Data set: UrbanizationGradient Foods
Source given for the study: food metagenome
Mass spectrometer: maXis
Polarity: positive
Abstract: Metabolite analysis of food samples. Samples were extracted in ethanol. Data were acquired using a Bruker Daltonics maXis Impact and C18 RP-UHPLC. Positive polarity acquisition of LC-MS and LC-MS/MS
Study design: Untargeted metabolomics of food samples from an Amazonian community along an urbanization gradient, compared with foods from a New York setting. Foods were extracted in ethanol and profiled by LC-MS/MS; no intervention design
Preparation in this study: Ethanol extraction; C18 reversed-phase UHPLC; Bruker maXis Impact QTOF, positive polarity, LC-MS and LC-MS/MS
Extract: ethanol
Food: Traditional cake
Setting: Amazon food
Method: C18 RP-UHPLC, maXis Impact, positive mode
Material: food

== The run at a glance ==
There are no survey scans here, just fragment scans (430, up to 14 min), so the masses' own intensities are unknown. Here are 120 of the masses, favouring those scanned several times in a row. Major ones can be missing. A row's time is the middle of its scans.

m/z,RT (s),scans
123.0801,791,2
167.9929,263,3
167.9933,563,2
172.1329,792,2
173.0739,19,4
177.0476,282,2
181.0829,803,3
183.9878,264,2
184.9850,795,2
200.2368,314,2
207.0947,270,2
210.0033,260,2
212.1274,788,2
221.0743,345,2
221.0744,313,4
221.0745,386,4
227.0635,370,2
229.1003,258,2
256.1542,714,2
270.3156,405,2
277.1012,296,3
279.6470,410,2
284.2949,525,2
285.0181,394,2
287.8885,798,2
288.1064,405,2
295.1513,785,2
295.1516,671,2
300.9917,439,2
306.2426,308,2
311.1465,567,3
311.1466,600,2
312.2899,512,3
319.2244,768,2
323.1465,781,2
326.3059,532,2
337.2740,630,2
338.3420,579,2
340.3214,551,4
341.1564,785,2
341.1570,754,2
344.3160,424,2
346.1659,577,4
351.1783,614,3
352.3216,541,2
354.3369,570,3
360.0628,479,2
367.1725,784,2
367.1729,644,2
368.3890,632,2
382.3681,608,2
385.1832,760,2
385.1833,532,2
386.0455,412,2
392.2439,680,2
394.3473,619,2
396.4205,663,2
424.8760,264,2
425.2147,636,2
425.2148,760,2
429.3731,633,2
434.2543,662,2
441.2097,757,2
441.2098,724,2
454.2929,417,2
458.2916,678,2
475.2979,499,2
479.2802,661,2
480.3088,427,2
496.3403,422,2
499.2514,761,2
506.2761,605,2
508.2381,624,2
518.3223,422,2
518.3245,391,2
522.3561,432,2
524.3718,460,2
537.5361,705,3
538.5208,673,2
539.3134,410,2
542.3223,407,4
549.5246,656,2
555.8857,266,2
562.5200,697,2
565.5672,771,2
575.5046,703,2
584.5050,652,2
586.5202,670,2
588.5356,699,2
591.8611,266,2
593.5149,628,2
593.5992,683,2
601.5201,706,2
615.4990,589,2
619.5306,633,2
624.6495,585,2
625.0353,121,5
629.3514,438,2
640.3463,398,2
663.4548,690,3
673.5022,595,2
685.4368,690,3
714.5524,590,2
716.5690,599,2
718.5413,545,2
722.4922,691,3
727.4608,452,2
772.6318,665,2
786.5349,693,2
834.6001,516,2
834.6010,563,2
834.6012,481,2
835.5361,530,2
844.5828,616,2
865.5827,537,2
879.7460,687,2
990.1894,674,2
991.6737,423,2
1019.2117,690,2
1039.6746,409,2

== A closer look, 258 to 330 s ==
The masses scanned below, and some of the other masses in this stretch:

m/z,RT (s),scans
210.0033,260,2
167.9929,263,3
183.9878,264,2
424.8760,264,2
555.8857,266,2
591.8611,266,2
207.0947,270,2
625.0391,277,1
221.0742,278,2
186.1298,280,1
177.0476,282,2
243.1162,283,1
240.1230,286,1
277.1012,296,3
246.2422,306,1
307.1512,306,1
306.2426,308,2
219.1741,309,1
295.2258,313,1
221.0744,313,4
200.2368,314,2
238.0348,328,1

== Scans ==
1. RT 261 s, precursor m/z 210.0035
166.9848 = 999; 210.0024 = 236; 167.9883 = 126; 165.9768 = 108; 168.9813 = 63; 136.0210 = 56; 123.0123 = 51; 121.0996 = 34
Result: Formula candidates: C9H8NOS2+ 0.68. If right, neutral C9H7NOS2, [M+H]+. Assuming C9H8NOS2+: peaks explained: 165.9768 C7H4NS2+, 136.0210 C7H6NS+.

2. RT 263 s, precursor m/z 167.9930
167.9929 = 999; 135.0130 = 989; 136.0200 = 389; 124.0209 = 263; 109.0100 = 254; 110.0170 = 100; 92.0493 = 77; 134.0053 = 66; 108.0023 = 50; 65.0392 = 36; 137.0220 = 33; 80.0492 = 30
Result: Peaks explained: 136.0200 C7H6NS+, 124.0209 C6H6NS+, 109.0100 C6H5S+. 2-Mercaptobenzothiazole, C7H5NS2, [M+H]+, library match (level 2). SMILES S=c1[nH]c2ccccc2s1. Class: Benzothiazoles.

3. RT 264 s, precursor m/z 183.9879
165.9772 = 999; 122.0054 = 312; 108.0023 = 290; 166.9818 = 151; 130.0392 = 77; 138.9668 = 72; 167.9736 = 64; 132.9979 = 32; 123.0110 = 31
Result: Peaks explained: 165.9772 C7H4NS2+, 122.0054 C6H4NS+. [M+H]+ of C7H5NOS2; best candidate, uncertain: 2-hydroxysulfanyl-1,3-benzothiazole, OSc1nc2ccccc2s1. (p = 0.60).
Structure candidates for C7H5NOS2 [M+H]+, most likely first:
2-hydroxysulfanyl-1,3-benzothiazole, OSc1nc2ccccc2s1, p=0.60
other, p=0.40

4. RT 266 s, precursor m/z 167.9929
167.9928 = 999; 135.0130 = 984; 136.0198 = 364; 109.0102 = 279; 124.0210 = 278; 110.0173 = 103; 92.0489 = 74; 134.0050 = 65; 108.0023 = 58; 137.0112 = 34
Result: Assigned ions: 134.0050 C7H4NS+, 124.0210 C6H6NS+, 109.0102 C6H5S+, 92.0489 C6H6N+. Likely 2-Mercaptobenzothiazole, Sc1nc2ccccc2s1 (C7H5NS2, [M+H]+). (p = 0.76). Class: Benzothiazoles.
Structure candidates for C7H5NS2 [M+H]+, most likely first:
2-Mercaptobenzothiazole, Sc1nc2ccccc2s1, p=0.76
other, p=0.24

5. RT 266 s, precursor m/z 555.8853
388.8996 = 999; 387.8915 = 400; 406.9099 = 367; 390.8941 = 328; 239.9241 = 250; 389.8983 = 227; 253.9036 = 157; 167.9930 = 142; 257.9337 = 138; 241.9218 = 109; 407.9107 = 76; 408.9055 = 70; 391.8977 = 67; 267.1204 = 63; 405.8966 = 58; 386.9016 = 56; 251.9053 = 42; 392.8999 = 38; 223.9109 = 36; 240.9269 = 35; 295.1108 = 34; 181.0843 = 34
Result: Likely inorganic or metal-containing ion. (p = 0.80)

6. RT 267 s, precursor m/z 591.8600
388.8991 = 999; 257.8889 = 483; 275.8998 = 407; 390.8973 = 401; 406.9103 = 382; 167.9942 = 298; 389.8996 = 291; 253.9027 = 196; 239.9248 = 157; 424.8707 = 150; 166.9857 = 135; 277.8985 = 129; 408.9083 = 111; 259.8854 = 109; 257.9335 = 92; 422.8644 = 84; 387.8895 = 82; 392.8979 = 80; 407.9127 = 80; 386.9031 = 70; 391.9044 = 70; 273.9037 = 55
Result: Likely inorganic or metal-containing ion. (p = 0.80)

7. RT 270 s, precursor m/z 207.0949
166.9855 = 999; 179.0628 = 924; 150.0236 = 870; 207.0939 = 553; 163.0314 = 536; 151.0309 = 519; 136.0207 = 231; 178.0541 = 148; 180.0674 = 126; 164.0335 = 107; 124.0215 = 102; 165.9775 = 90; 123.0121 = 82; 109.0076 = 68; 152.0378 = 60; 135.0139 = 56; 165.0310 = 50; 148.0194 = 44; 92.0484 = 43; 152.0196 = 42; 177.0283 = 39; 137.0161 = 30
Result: Assigned ions: 179.0628 C9H11N2S+, 163.0314 C8H7N2S+, 151.0309 C7H7N2S+, 136.0207 C7H6NS+, 124.0215 C6H6NS+, 92.0484 C6H6N+. Ion formula probably C11H15N2S+. (p = 0.83) Class: Benzothiazoles.

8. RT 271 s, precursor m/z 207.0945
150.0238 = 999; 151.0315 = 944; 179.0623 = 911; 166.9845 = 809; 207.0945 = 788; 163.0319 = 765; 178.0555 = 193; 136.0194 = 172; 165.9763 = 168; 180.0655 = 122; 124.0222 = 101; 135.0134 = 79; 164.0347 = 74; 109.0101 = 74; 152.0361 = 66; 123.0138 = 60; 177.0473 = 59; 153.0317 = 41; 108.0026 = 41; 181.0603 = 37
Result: Peaks explained: 179.0623 C9H11N2S+, 163.0319 C8H7N2S+, 151.0315 C7H7N2S+. [M+H]+ of C11H14N2S; best candidate, uncertain: N,N-diethyl-1,3-benzothiazol-2-amine, CCN(CC)c1nc2ccccc2s1. (p = 0.66). Class: Benzothiazoles.
Structure candidates for C11H14N2S [M+H]+, most likely first:
N,N-diethyl-1,3-benzothiazol-2-amine, CCN(CC)c1nc2ccccc2s1, p=0.66
other, p=0.34

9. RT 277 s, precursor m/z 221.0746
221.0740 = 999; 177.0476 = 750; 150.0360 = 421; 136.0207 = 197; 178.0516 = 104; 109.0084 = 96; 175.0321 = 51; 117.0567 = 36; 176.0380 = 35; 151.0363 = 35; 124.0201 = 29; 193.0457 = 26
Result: Peaks explained: 177.0476 C9H9N2S+, 175.0321 C9H7N2S+, 150.0360 C8H8NS+, 136.0207 C7H6NS+, 124.0201 C6H6NS+. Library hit: 2-(4-Morpholinyl)benzothiazole; C11H12N2OS; [M+H]+; c1ccc2sc(N3CCOCC3)nc2c1. Compound class: Organoheterocyclic compounds > Benzothiazoles.

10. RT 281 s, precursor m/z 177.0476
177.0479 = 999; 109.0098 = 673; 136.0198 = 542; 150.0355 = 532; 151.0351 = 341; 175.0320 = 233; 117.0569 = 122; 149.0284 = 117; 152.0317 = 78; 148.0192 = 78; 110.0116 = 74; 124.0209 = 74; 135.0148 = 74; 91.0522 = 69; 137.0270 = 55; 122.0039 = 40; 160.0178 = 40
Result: Ion formula C9H9N2S+; adduct and structure open. May be an in-source fragment.

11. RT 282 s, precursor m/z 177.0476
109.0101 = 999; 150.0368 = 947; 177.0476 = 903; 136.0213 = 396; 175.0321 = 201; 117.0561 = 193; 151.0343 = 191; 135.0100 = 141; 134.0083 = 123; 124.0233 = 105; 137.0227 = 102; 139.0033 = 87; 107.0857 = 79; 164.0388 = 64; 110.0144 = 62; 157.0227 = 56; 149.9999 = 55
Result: Ion formula C9H9N2S+; adduct and structure open. (p = 0.93) Class: Benzothiazoles. May be an in-source fragment.

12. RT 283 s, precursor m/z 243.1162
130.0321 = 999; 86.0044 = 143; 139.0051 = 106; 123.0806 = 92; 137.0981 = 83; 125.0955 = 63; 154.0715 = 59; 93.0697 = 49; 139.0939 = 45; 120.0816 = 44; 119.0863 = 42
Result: Assigned product ions: 130.0321 C5H8NOS+, 123.0806 C8H11O+. C11H19N2O2S+; most likely C11H18N2O2S as [M+H]+. No structure assigned. (p = 0.86) Class: Carboxylic acids and derivatives.

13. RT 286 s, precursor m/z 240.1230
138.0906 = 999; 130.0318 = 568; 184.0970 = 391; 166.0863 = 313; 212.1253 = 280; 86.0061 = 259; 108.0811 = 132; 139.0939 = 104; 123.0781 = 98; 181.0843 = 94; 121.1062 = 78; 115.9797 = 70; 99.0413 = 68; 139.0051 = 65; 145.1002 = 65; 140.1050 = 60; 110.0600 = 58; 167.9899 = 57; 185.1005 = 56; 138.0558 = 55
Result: Peaks explained: 184.0970 C9H14NO3+, 166.0863 C9H12NO2+, 138.0906 C8H12NO+. Ion formula probably C12H18NO4+. (p = 0.65)

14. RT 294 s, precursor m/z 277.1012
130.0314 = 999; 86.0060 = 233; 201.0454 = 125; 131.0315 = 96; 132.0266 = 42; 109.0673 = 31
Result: Formula candidates: C14H17N2O2S+ 0.25.

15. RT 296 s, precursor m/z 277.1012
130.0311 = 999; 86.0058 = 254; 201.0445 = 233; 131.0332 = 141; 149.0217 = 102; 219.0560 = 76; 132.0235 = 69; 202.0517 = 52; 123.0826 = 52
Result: Formula candidates: C14H17N2O2S+ 0.19.

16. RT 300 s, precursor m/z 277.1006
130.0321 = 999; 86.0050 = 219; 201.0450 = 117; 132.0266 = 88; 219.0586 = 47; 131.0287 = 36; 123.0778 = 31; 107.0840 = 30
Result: Formula candidates: C14H17N2O2S+ 0.70. If right, neutral C14H16N2O2S, [M+H]+. Assuming C14H17N2O2S+: fragment formulas: 219.0586 C11H11N2OS+, 130.0321 C5H8NOS+, 86.0050 C3H4NS+.

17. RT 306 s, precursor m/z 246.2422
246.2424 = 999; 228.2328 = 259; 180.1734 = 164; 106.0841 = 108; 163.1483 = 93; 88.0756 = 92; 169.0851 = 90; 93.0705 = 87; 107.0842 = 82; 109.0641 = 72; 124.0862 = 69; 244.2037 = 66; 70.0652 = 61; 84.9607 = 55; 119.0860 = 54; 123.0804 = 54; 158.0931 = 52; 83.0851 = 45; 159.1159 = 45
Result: Ion formula C14H32NO2+; adduct and structure open. A better scan would help confirm this.

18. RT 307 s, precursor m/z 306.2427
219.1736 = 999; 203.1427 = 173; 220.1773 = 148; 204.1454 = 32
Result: Ion formula C19H32NO2+; adduct and structure open. (p = 1.00) Class: Benzene and substituted derivatives.

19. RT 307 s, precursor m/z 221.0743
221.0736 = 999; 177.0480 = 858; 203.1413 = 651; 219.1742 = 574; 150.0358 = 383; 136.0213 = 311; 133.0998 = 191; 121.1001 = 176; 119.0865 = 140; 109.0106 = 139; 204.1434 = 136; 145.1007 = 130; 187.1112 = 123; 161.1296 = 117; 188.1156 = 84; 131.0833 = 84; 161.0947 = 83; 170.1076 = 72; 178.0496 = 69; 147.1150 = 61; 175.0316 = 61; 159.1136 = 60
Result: Likely 2-(4-Morpholinyl)benzothiazole, c1ccc2sc(N3CCOCC3)nc2c1 (C11H12N2OS, [M+H]+). (p = 0.88). Class: Benzothiazoles. A better scan would help confirm this.
Structure candidates for C11H12N2OS [M+H]+, most likely first:
2-(4-Morpholinyl)benzothiazole, c1ccc2sc(N3CCOCC3)nc2c1, p=0.88
other, p=0.12

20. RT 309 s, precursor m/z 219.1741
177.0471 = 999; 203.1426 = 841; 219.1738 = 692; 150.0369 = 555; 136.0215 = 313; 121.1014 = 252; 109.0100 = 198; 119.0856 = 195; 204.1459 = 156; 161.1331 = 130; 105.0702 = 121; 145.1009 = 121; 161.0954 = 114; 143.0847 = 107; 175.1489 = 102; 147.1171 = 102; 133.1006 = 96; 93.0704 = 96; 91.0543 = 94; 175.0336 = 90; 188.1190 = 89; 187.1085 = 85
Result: Small ions: 145.1009 C11H13+, 133.1006 C10H13+, 119.0856 C9H11+, 91.0543 C7H7+.

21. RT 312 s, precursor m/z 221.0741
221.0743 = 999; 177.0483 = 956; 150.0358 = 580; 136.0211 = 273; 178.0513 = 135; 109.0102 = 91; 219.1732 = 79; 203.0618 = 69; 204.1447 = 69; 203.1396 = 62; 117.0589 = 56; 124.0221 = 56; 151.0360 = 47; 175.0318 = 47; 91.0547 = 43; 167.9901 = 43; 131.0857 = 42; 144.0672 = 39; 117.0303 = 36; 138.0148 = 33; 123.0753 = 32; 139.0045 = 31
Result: Likely 2-(4-Morpholinyl)benzothiazole, c1ccc2sc(N3CCOCC3)nc2c1 (C11H12N2OS, [M+H]+). (p = 0.77). Class: Benzothiazoles. A better scan would help confirm this.
Structure candidates for C11H12N2OS [M+H]+, most likely first:
2-(4-Morpholinyl)benzothiazole, c1ccc2sc(N3CCOCC3)nc2c1, p=0.77
other, p=0.23

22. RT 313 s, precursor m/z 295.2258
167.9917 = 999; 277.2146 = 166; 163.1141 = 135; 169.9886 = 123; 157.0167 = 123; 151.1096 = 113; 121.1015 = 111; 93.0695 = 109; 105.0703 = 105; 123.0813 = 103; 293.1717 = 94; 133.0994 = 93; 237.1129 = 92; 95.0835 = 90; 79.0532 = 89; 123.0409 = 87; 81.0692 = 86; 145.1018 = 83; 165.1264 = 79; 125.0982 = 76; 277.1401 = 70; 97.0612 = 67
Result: Precursor loses H2O to 277.2146. Small ions: 165.1264 C11H17O+, 93.0695 C7H9+, 81.0692 C6H9+.

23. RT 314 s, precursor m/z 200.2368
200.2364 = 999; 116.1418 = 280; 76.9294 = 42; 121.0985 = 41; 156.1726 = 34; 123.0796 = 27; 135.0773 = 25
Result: Ion formula C13H30N+; adduct and structure open. A better scan would help confirm this.

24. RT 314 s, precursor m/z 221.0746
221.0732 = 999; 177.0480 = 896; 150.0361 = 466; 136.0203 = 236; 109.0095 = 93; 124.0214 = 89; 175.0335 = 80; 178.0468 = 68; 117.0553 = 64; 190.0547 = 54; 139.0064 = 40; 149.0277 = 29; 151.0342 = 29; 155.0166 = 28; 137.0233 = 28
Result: Fragments: 177.0480 C9H9N2S+, 150.0361 C8H8NS+, 136.0203 C7H6NS+, 124.0214 C6H6NS+. [M+H]+ of 2-(4-Morpholinyl)benzothiazole (C11H12N2OS); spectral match. c1ccc2sc(N3CCOCC3)nc2c1. Class: Organoheterocyclic compounds > Benzothiazoles.

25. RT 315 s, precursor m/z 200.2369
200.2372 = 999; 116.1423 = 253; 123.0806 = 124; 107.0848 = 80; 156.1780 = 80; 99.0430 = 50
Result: Ion formula probably C13H30N+. A better scan would help confirm this.

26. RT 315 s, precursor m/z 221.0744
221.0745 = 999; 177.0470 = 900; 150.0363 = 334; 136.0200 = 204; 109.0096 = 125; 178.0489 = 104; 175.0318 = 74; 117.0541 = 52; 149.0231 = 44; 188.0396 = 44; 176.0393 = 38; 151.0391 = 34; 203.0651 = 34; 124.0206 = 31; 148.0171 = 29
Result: [M+H]+, C11H12N2OS, c1ccc2sc(N3CCOCC3)nc2c1, 2-(4-Morpholinyl)benzothiazole [level 2]. (Benzothiazoles)

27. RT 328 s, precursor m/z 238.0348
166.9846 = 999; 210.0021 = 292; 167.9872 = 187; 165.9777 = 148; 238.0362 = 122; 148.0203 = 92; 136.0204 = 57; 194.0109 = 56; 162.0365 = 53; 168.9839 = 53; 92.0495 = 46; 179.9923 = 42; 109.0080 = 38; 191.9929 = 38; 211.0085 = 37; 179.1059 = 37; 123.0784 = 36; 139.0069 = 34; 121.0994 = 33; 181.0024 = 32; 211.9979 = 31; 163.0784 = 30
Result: Assigned ions: 165.9777 C7H4NS2+, 148.0203 C8H6NS+. C11H12NOS2+; most likely C11H11NOS2 as [M+H]+. No structure assigned. (p = 0.79) Class: Benzothiazoles.

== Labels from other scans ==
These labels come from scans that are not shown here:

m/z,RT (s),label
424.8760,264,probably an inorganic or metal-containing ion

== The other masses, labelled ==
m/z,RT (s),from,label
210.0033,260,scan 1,unassigned
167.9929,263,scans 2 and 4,"putatively 2-Mercaptobenzothiazole, C7H5NS2 [M+H]+, usually a lab contaminant"
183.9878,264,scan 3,"tentatively 2-hydroxysulfanyl-1,3-benzothiazole, C7H5NOS2 [M+H]+, usually a lab contaminant"
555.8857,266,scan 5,probably an inorganic or metal-containing ion
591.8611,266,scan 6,probably an inorganic or metal-containing ion
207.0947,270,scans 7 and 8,"tentatively N,N-diethyl-1,3-benzothiazol-2-amine, C11H14N2S [M+H]+, usually a lab contaminant"
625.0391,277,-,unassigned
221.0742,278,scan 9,"putatively 2-(4-Morpholinyl)benzothiazole, C11H12N2OS [M+H]+, usually a lab contaminant"
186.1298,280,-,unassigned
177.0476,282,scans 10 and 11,probably C9H9N2S+
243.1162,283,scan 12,probably C11H18N2O2S [M+H]+
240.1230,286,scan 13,tentatively C12H18NO4+
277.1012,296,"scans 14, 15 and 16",unassigned
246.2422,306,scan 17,probably C14H32NO2+
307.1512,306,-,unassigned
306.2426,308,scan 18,C19H32NO2+
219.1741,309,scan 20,unassigned
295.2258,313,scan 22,unassigned
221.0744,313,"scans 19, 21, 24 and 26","likely 2-(4-Morpholinyl)benzothiazole, C11H12N2OS [M+H]+, usually a lab contaminant"
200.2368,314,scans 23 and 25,probably C13H30N+
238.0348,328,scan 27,probably C11H11NOS2 [M+H]+